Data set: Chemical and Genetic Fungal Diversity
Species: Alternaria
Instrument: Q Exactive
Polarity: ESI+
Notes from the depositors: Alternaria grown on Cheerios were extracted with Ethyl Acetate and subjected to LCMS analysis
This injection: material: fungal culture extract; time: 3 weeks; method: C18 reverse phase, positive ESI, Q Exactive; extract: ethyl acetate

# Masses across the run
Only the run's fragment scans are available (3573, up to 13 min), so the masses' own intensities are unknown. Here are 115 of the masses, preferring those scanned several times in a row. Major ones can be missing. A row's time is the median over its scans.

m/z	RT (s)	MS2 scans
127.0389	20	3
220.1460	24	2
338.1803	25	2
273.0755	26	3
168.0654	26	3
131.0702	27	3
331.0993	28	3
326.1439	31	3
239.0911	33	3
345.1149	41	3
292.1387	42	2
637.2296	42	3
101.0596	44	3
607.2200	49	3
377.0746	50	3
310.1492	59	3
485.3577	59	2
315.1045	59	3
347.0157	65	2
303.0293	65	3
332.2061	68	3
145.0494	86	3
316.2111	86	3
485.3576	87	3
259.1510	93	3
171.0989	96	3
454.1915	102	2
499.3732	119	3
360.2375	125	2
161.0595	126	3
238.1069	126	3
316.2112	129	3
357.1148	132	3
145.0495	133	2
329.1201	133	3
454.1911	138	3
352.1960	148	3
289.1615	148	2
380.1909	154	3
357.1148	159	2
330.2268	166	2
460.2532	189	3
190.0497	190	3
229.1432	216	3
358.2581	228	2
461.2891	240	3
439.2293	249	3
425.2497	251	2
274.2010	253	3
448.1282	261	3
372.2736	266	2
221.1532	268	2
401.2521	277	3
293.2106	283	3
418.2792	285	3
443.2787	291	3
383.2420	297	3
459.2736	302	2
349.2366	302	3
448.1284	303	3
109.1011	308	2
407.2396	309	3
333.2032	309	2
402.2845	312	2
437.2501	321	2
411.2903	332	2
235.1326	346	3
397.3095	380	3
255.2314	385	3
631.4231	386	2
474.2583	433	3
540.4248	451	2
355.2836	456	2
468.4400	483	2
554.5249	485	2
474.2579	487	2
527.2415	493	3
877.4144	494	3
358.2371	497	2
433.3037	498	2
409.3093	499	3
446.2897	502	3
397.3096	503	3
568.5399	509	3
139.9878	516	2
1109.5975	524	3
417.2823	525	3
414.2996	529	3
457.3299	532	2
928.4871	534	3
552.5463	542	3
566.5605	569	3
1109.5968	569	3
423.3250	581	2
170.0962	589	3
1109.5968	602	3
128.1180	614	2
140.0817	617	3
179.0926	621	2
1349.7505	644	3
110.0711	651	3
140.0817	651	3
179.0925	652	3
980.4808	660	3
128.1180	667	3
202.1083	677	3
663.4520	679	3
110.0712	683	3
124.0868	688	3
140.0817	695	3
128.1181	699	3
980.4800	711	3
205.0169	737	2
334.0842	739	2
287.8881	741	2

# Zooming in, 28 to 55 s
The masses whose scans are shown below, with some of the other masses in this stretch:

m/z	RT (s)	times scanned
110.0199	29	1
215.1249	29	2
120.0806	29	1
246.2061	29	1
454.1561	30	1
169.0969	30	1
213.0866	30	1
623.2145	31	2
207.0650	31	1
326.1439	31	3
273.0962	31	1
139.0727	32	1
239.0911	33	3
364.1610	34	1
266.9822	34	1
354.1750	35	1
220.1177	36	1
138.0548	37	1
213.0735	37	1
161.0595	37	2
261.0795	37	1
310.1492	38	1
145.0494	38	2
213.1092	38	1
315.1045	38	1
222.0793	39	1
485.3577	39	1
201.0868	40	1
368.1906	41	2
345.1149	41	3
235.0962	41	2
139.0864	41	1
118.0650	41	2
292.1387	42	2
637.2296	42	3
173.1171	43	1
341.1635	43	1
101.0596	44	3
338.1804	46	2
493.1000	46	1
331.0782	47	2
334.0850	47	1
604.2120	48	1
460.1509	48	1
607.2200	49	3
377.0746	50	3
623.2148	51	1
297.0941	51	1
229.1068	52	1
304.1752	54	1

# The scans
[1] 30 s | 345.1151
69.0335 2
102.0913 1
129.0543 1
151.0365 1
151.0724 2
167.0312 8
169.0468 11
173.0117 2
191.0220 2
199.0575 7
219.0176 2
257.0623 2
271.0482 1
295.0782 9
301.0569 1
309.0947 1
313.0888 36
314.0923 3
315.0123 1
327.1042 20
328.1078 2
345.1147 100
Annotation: C13H22NaO9+; most likely C13H22O9 as [M+Na]+. No structure assigned.
Peak assignments: m/z 345.1147 C13H22NaO9+ (precursor); m/z 327.1042 C13H20NaO8+ loss of H2O; m/z 313.0888 C12H18NaO8+ loss of CH4O; m/z 257.0623 C9H14NaO7+ loss of C4H8O2; m/z 199.0575 C7H12NaO5+; m/z 169.0468 C6H10NaO4+; m/z 167.0312 C6H8NaO4+; m/z 151.0724 C7H12NaO2+; m/z 69.0335 C4H5O+

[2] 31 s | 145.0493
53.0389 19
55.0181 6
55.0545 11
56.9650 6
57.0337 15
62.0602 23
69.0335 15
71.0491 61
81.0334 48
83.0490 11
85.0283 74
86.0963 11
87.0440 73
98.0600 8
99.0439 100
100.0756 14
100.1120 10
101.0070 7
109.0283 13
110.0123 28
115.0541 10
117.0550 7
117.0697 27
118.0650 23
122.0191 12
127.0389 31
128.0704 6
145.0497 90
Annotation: The ion is best explained as C6H9O4+.
Peak assignments: m/z 145.0497 C6H9O4+ (precursor); m/z 127.0389 C6H7O3+ loss of H2O; m/z 117.0550 C5H9O3+ loss of CO; m/z 109.0283 C6H5O2+ loss of 2 H2O; m/z 99.0439 C5H7O2+ loss of CH2O2; m/z 87.0440 C4H7O2+ loss of C2H2O2; m/z 85.0283 C4H5O2+ loss of C2H4O2; m/z 83.0490 C5H7O+ loss of CH2O3; m/z 81.0334 C5H5O+ loss of CH2O2 + H2O; m/z 71.0491 C4H7O+ loss of C2H2O3; m/z 69.0335 C4H5O+ loss of C2H4O3; m/z 57.0337 C3H5O+ loss of C3H4O3; m/z 55.0545 C4H7+ loss of C2H2O4; m/z 55.0181 C3H3O+ loss of C3H6O3; m/z 53.0389 C4H5+ loss of C2H4O4

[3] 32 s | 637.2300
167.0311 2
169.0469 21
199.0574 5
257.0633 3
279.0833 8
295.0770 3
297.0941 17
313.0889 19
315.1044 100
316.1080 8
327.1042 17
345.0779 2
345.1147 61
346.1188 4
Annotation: Formula candidates: C25H42NaO17+, score 0.65. Top candidate: [M+Na]+ of C25H42O17. If C25H42NaO17+: fragments: 345.1147 C13H22NaO9+, 327.1042 C13H20NaO8+, 315.1044 C12H20NaO8+, 313.0889 C12H18NaO8+, 297.0941 C12H18NaO7+, 279.0833 C12H16NaO6+, 199.0574 C7H12NaO5+, 169.0469 C6H10NaO4+.

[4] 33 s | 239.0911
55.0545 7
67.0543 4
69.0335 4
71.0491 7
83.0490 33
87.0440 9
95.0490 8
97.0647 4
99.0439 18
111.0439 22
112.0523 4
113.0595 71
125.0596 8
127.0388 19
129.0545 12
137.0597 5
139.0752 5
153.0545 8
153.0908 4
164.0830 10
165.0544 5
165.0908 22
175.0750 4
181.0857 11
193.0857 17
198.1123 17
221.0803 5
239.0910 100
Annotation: Composition C12H15O5+; not identified further.
Peak assignments: m/z 239.0910 C12H15O5+ (precursor); m/z 221.0803 C12H13O4+ loss of H2O; m/z 193.0857 C11H13O3+ loss of CH2O2; m/z 181.0857 C10H13O3+ loss of C2H2O2; m/z 175.0750 C11H11O2+ loss of CH2O2 + H2O; m/z 165.0908 C10H13O2+ loss of C2H2O3; m/z 165.0544 C9H9O3+ loss of C3H6O2; m/z 164.0830 C10H12O2+•; m/z 153.0908 C9H13O2+ loss of C3H2O3; m/z 153.0545 C8H9O3+ loss of C4H6O2; m/z 139.0752 C8H11O2+; m/z 137.0597 C8H9O2+; m/z 129.0545 C6H9O3+; m/z 127.0388 C6H7O3+; m/z 125.0596 C7H9O2+; m/z 113.0595 C6H9O2+; m/z 111.0439 C6H7O2+; m/z 99.0439 C5H7O2+; m/z 97.0647 C6H9O+; m/z 95.0490 C6H7O+; m/z 87.0440 C4H7O2+; m/z 83.0490 C5H7O+; m/z 71.0491 C4H7O+; m/z 69.0335 C4H5O+; m/z 67.0543 C5H7+; m/z 55.0545 C4H7+

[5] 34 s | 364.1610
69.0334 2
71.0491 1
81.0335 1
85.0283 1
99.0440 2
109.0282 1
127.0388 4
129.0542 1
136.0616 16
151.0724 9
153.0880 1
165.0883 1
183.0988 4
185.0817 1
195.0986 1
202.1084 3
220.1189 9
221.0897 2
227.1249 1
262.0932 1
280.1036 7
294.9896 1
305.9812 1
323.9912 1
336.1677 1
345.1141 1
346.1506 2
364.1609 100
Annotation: Composition C16H22N5O5+; not identified further.
Peak assignments: m/z 364.1609 C16H22N5O5+ (precursor); m/z 346.1506 C16H20N5O4+ loss of H2O; m/z 280.1036 C11H14N5O4+ loss of C5H8O; m/z 262.0932 C11H12N5O3+; m/z 221.0897 C9H11N5O2+•; m/z 220.1189 C10H14N5O+; m/z 202.1084 C10H12N5+; m/z 185.0817 C10H9N4+; m/z 136.0616 C5H6N5+; m/z 127.0388 C6H7O3+; m/z 109.0282 C6H5O2+; m/z 99.0440 C5H7O2+; m/z 81.0335 C5H5O+; m/z 69.0334 C4H5O+

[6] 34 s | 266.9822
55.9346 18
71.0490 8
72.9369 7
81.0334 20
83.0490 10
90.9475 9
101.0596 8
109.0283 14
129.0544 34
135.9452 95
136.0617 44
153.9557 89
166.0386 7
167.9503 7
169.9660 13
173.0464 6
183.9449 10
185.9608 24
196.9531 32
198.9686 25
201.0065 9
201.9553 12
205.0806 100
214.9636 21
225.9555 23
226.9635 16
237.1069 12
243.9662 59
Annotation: Reads as inorganic or metal-containing ion.

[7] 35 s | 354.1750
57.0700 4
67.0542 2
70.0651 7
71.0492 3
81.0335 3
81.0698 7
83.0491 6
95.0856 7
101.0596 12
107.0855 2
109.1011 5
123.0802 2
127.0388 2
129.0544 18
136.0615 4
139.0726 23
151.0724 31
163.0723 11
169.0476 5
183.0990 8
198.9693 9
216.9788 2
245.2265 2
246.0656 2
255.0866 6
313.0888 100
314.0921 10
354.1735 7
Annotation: Fragments with one fitting formula: 129.0544 C6H9O3+, 101.0596 C5H9O2+, 95.0856 C7H11+, 83.0491 C5H7O+, 81.0698 C6H9+, 70.0651 C4H8N+.

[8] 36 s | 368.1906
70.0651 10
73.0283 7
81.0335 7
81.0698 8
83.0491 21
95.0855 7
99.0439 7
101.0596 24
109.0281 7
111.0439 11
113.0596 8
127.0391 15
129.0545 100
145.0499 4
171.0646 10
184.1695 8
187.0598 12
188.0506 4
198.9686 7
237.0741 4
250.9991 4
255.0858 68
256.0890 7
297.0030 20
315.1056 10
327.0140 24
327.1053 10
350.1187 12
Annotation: Fragments with one fitting formula: 129.0545 C6H9O3+, 127.0391 C6H7O3+, 113.0596 C6H9O2+, 111.0439 C6H7O2+, 109.0281 C6H5O2+, 101.0596 C5H9O2+, 99.0439 C5H7O2+, 95.0855 C7H11+, 83.0491 C5H7O+, 81.0698 C6H9+, 81.0335 C5H5O+, 73.0283 C3H5O2+, 70.0651 C4H8N+.

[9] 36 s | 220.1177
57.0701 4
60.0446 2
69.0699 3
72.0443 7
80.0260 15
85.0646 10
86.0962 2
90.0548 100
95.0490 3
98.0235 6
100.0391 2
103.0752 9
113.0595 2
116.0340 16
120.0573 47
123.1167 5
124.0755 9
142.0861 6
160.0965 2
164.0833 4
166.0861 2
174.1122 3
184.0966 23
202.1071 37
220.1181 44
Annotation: C9H17NO5, seen as [M+H]+. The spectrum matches pantothenic acid, CC(C)(CO)C(O)C(=O)NCCC(=O)O (MSI level 2). Class: Organic oxygen compounds > Organooxygen compounds.
Peak assignments: m/z 220.1181 C9H18NO5+ (precursor); m/z 202.1071 C9H16NO4+ loss of H2O; m/z 184.0966 C9H14NO3+ loss of 2 H2O; m/z 174.1122 C8H16NO3+ loss of CH2O2; m/z 166.0861 C9H12NO2+ loss of 3 H2O; m/z 160.0965 C7H14NO3+ (*CNC(=O)C(O)C(C)(C)CO); m/z 142.0861 C7H12NO2+ loss of C2H6O3; m/z 124.0755 C7H10NO+; m/z 116.0340 C4H6NO3+ (*C(=O)NCCC(=O)O); m/z 113.0595 C6H9O2+; m/z 103.0752 C5H11O2+ (*C(O)C(C)(C)CO); m/z 100.0391 C4H6NO2+; m/z 98.0235 C4H4NO2+; m/z 95.0490 C6H7O+; m/z 90.0548 C3H8NO2+; m/z 86.0962 C5H12N+; m/z 85.0646 C5H9O+; m/z 72.0443 C3H6NO+; m/z 69.0699 C5H9+; m/z 57.0701 C4H9+

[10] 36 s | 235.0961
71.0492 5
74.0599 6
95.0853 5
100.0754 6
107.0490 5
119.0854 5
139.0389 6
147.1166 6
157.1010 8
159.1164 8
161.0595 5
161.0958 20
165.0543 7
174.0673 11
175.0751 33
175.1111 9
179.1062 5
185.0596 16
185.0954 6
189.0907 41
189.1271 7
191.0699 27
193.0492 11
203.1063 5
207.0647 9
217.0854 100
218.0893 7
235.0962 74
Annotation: C13H15O4+; most likely C13H14O4 as [M+H]+. No structure assigned.
Peak assignments: m/z 235.0962 C13H15O4+ (precursor); m/z 217.0854 C13H13O3+ loss of H2O; m/z 207.0647 C11H11O4+ loss of C2H4; m/z 193.0492 C10H9O4+ loss of C3H6; m/z 191.0699 C11H11O3+ loss of C2H4O; m/z 189.0907 C12H13O2+ loss of CH2O2; m/z 185.0596 C12H9O2+; m/z 179.1062 C11H15O2+ loss of C2O2; m/z 175.0751 C11H11O2+ loss of C2H4O2; m/z 174.0673 C11H10O2+•; m/z 165.0543 C9H9O3+ loss of C4H6O; m/z 161.0958 C11H13O+ loss of C2H2O3; m/z 161.0595 C10H9O2+ loss of C3H6O2; m/z 157.1010 C12H13+ loss of CH2O4; m/z 147.1166 C11H15+ loss of C2O4; m/z 139.0389 C7H7O3+ loss of C6H8O; m/z 119.0854 C9H11+; m/z 107.0490 C7H7O+; m/z 95.0853 C7H11+; m/z 71.0492 C4H7O+

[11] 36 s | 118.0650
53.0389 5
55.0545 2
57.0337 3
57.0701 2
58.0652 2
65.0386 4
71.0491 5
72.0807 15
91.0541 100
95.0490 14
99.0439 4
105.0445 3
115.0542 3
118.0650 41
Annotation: Composition C8H8N+; not identified further.
Peak assignments: m/z 118.0650 C8H8N+ (precursor); m/z 91.0541 C7H7+ loss of HCN; m/z 53.0389 C4H5+ loss of C4H3N

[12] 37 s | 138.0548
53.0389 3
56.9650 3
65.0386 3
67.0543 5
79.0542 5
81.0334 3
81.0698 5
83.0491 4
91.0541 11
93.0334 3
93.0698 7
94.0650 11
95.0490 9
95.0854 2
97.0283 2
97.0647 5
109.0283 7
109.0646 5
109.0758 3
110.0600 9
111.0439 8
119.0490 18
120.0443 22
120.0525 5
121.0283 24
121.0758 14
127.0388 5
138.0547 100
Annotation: Composition C7H8NO2+; not identified further.
Peak assignments: m/z 138.0547 C7H8NO2+ (precursor); m/z 121.0283 C7H5O2+ loss of NH3; m/z 120.0443 C7H6NO+ loss of H2O; m/z 111.0439 C6H7O2+ loss of HCN; m/z 110.0600 C6H8NO+ loss of CO; m/z 109.0283 C6H5O2+ loss of CH3N; m/z 97.0283 C5H5O2+ loss of C2H3N; m/z 95.0490 C6H7O+ loss of HNCO; m/z 94.0650 C6H8N+ loss of CO2; m/z 93.0334 C6H5O+ loss of CH3NO; m/z 83.0491 C5H7O+ loss of C2HNO; m/z 81.0334 C5H5O+ loss of C2H3NO; m/z 79.0542 C6H7+ loss of CHNO2; m/z 67.0543 C5H7+ loss of C2HNO2; m/z 65.0386 C5H5+ loss of C2H3NO2; m/z 53.0389 C4H5+ loss of C3H3NO2

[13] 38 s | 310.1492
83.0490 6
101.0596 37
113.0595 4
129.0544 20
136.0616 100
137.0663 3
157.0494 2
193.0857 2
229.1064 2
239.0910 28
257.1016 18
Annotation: C12H24NO8+; most likely C12H20O8 as [M+NH4]+. No structure assigned.
Peak assignments: m/z 257.1016 C12H17O6+ loss of 2 H2O + NH3; m/z 239.0910 C12H15O5+; m/z 129.0544 C6H9O3+; m/z 101.0596 C5H9O2+; m/z 83.0490 C5H7O+

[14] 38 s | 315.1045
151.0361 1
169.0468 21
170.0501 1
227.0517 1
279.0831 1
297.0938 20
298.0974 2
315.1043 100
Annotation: Appears at about the same time as scan 13, and the two masses fit one molecule, C12H20O8, as [M+NH4]+ there and [M+Na]+ here. So this ion is probably C12H20NaO8+.
Peak assignments: m/z 315.1043 C12H20NaO8+ (precursor); m/z 297.0938 C12H18NaO7+ loss of H2O; m/z 169.0468 C6H10NaO4+

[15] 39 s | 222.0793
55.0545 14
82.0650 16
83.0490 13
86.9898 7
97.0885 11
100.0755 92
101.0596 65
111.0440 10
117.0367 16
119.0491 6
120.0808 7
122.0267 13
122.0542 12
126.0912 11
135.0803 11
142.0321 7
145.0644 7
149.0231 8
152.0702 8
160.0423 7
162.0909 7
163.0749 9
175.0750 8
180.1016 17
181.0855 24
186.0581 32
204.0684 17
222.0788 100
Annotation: C8H16NO4S+; most likely C8H15NO4S as [M+H]+. No structure assigned. Likely class: Carboxylic acids and derivatives.
Ranked candidates for C8H15NO4S [M+H]+: 15% 5-[[(1R)-1-carboxy-2-sulfanylethyl]amino]pentanoic acid, O=C(O)CCCCNC(CS)C(=O)O; 85% other
Peak assignments: m/z 222.0788 C8H16NO4S+ (precursor); m/z 204.0684 C8H14NO3S+ loss of H2O; m/z 186.0581 C8H12NO2S+ loss of 2 H2O; m/z 160.0423 C6H10NO2S+ loss of C2H6O2; m/z 152.0702 C8H10NO2+; m/z 142.0321 C6H8NOS+; m/z 126.0912 C7H12NO+ loss of CH4O3S; m/z 122.0267 C3H8NO2S+; m/z 120.0808 C8H10N+; m/z 119.0491 C8H7O+; m/z 117.0367 C5H9OS+; m/z 111.0440 C6H7O2+; m/z 101.0596 C5H9O2+; m/z 100.0755 C5H10NO+; m/z 86.9898 C3H3OS+; m/z 83.0490 C5H7O+; m/z 82.0650 C5H8N+; m/z 55.0545 C4H7+

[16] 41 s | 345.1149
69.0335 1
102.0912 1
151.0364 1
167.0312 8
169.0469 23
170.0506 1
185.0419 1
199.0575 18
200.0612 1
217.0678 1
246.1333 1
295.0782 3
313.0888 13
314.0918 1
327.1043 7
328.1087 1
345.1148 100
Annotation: C13H22NaO9+; most likely C13H22O9 as [M+Na]+. No structure assigned.
Peak assignments: m/z 345.1148 C13H22NaO9+ (precursor); m/z 327.1043 C13H20NaO8+ loss of H2O; m/z 313.0888 C12H18NaO8+ loss of CH4O; m/z 199.0575 C7H12NaO5+; m/z 185.0419 C6H10NaO5+; m/z 169.0469 C6H10NaO4+; m/z 167.0312 C6H8NaO4+

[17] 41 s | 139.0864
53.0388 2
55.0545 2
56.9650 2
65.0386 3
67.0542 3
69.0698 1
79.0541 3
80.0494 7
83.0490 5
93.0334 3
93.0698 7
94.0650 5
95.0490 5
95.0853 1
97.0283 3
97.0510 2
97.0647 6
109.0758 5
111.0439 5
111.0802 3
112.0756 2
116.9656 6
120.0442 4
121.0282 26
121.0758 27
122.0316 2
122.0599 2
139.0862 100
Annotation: Composition C7H11N2O+; not identified further.
Peak assignments: m/z 139.0862 C7H11N2O+ (precursor); m/z 122.0599 C7H8NO+ loss of NH3; m/z 121.0758 C7H9N2+ loss of H2O; m/z 112.0756 C6H10NO+ loss of HCN; m/z 109.0758 C6H9N2+ loss of CH2O; m/z 97.0647 C6H9O+ loss of CH2N2; m/z 95.0490 C6H7O+ loss of CH4N2; m/z 94.0650 C6H8N+ loss of CH3NO; m/z 93.0334 C6H5O+ loss of CH6N2; m/z 83.0490 C5H7O+ loss of C2H4N2; m/z 80.0494 C5H6N+ loss of C2H5NO; m/z 79.0541 C6H7+ loss of CH4N2O; m/z 69.0698 C5H9+ loss of C2H2N2O; m/z 67.0542 C5H7+ loss of C2H4N2O; m/z 65.0386 C5H5+ loss of C2H6N2O; m/z 55.0545 C4H7+ loss of C3H4N2O; m/z 53.0388 C4H5+ loss of C3H6N2O

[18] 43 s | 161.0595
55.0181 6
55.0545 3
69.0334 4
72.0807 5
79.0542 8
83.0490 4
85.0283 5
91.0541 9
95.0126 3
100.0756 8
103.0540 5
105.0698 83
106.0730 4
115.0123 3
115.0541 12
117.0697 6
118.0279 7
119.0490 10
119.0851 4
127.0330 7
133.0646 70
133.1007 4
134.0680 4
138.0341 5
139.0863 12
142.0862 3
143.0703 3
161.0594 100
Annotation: Composition C10H9O2+; not identified further. Possibly formed in the source.
Peak assignments: m/z 161.0594 C10H9O2+ (precursor); m/z 133.0646 C9H9O+ loss of CO; m/z 119.0490 C8H7O+ loss of C2H2O; m/z 117.0697 C9H9+ loss of CO2; m/z 115.0541 C9H7+ loss of CH2O2; m/z 105.0698 C8H9+ loss of C2O2; m/z 103.0540 C8H7+ loss of C2H2O2; m/z 91.0541 C7H7+ loss of C3H2O2; m/z 85.0283 C4H5O2+ loss of C6H4; m/z 79.0542 C6H7+ loss of C4H2O2; m/z 69.0334 C4H5O+ loss of C6H4O; m/z 55.0181 C3H3O+

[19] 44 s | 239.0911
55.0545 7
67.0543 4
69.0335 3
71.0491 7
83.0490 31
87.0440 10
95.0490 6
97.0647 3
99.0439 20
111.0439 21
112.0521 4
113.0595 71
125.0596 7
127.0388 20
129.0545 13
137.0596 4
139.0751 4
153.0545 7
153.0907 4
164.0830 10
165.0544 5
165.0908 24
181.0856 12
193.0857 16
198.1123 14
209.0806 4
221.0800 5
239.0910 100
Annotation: Composition C12H15O5+; not identified further.
Peak assignments: m/z 239.0910 C12H15O5+ (precursor); m/z 221.0800 C12H13O4+ loss of H2O; m/z 209.0806 C11H13O4+ loss of CH2O; m/z 193.0857 C11H13O3+ loss of CH2O2; m/z 181.0856 C10H13O3+ loss of C2H2O2; m/z 165.0908 C10H13O2+ loss of C2H2O3; m/z 165.0544 C9H9O3+ loss of C3H6O2; m/z 164.0830 C10H12O2+•; m/z 153.0907 C9H13O2+ loss of C3H2O3; m/z 153.0545 C8H9O3+ loss of C4H6O2; m/z 139.0751 C8H11O2+; m/z 137.0596 C8H9O2+; m/z 129.0545 C6H9O3+; m/z 127.0388 C6H7O3+; m/z 125.0596 C7H9O2+; m/z 113.0595 C6H9O2+; m/z 111.0439 C6H7O2+; m/z 99.0439 C5H7O2+; m/z 97.0647 C6H9O+; m/z 95.0490 C6H7O+; m/z 87.0440 C4H7O2+; m/z 83.0490 C5H7O+; m/z 71.0491 C4H7O+; m/z 69.0335 C4H5O+; m/z 67.0543 C5H7+; m/z 55.0545 C4H7+

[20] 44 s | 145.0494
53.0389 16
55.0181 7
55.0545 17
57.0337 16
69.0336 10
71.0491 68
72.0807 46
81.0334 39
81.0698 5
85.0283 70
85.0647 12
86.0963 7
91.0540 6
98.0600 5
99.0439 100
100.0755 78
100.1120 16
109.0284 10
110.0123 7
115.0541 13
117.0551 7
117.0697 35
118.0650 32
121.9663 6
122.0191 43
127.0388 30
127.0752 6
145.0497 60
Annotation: Composition C6H9O4+; not identified further.
Peak assignments: m/z 145.0497 C6H9O4+ (precursor); m/z 127.0388 C6H7O3+ loss of H2O; m/z 117.0551 C5H9O3+ loss of CO; m/z 109.0284 C6H5O2+ loss of 2 H2O; m/z 99.0439 C5H7O2+ loss of CH2O2; m/z 85.0283 C4H5O2+ loss of C2H4O2; m/z 81.0334 C5H5O+ loss of CH2O2 + H2O; m/z 71.0491 C4H7O+ loss of C2H2O3; m/z 69.0336 C4H5O+ loss of C2H4O3; m/z 57.0337 C3H5O+ loss of C3H4O3; m/z 55.0545 C4H7+ loss of C2H2O4; m/z 55.0181 C3H3O+ loss of C3H6O3; m/z 53.0389 C4H5+ loss of C2H4O4

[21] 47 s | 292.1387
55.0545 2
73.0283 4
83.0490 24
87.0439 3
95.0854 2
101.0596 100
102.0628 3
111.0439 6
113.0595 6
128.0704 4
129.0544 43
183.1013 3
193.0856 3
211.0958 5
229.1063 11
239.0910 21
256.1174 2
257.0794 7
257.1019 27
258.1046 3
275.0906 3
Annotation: C12H22NO7+; most likely C12H18O7 as [M+NH4]+. No structure assigned.
Peak assignments: m/z 257.1019 C12H17O6+ loss of H2O + NH3; m/z 239.0910 C12H15O5+ loss of 2 H2O + NH3; m/z 229.1063 C11H17O5+ loss of CH5NO2; m/z 211.0958 C11H15O4+; m/z 129.0544 C6H9O3+; m/z 113.0595 C6H9O2+; m/z 111.0439 C6H7O2+; m/z 101.0596 C5H9O2+; m/z 83.0490 C5H7O+

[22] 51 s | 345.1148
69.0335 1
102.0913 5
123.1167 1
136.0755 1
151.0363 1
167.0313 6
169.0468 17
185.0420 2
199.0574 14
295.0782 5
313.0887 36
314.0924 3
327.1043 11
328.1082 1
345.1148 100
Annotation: C13H22NaO9+; most likely C13H22O9 as [M+Na]+. No structure assigned.
Peak assignments: m/z 345.1148 C13H22NaO9+ (precursor); m/z 327.1043 C13H20NaO8+ loss of H2O; m/z 313.0887 C12H18NaO8+ loss of CH4O; m/z 199.0574 C7H12NaO5+; m/z 185.0420 C6H10NaO5+; m/z 169.0468 C6H10NaO4+; m/z 167.0313 C6H8NaO4+; m/z 69.0335 C4H5O+

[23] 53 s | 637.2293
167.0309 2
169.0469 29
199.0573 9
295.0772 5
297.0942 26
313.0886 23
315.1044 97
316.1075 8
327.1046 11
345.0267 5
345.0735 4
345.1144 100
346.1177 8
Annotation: Formula candidates: C25H42NaO17+, score 0.21; C30H38N4NaO8S+, score 0.16.

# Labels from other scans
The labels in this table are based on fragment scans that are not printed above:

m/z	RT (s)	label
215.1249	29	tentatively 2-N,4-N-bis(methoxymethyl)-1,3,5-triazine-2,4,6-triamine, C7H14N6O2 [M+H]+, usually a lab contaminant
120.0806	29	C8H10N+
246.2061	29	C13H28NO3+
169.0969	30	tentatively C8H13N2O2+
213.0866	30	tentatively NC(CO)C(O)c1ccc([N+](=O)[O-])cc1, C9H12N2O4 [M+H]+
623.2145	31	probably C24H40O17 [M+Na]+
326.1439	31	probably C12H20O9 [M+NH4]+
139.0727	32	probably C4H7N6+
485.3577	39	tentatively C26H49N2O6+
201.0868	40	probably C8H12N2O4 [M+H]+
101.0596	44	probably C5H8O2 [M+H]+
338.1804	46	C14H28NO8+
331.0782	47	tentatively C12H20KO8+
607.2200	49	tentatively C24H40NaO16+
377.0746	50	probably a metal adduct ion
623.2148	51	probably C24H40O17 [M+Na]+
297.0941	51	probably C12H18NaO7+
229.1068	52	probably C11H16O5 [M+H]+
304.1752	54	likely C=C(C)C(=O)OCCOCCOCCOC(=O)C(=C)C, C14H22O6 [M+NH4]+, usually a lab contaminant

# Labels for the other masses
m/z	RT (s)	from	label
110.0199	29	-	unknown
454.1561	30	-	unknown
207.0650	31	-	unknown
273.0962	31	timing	probably [M+H-2H2O]+ of the molecule that gives 326.1439 (C12H20O9)
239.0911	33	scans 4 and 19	C12H15O5+
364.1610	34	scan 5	C16H22N5O5+
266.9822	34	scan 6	probably an inorganic or metal-containing ion
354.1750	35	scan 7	unknown
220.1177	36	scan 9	putatively pantothenic acid, C9H17NO5 [M+H]+
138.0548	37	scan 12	C7H8NO2+
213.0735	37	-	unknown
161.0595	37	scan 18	C10H9O2+
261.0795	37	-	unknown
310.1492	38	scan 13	probably C12H20O8 [M+NH4]+
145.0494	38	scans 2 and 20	C6H9O4+
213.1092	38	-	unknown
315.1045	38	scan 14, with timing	probably [M+Na]+ of the molecule that gives 310.1492 (C12H20O8)
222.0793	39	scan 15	probably C8H15NO4S [M+H]+
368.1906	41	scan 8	unknown
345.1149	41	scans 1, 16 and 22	probably C13H22O9 [M+Na]+
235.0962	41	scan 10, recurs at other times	probably C13H14O4 [M+H]+ (perhaps background, or a peak's tail)
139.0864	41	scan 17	C7H11N2O+
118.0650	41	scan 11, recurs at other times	C8H8N+ (perhaps background, or a peak's tail)
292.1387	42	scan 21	probably C12H18O7 [M+NH4]+
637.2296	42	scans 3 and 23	unknown
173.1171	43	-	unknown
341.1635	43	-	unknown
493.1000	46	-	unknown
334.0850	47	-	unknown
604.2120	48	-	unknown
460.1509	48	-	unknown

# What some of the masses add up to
- At 31 s, 2 masses probably come from one molecule, C12H20O9: 326.1439 [M+NH4]+ and 273.0962 [M+H-2H2O]+.
- At 38 s, 2 masses probably come from one molecule, C12H20O8: 310.1492 [M+NH4]+ and 315.1045 [M+Na]+.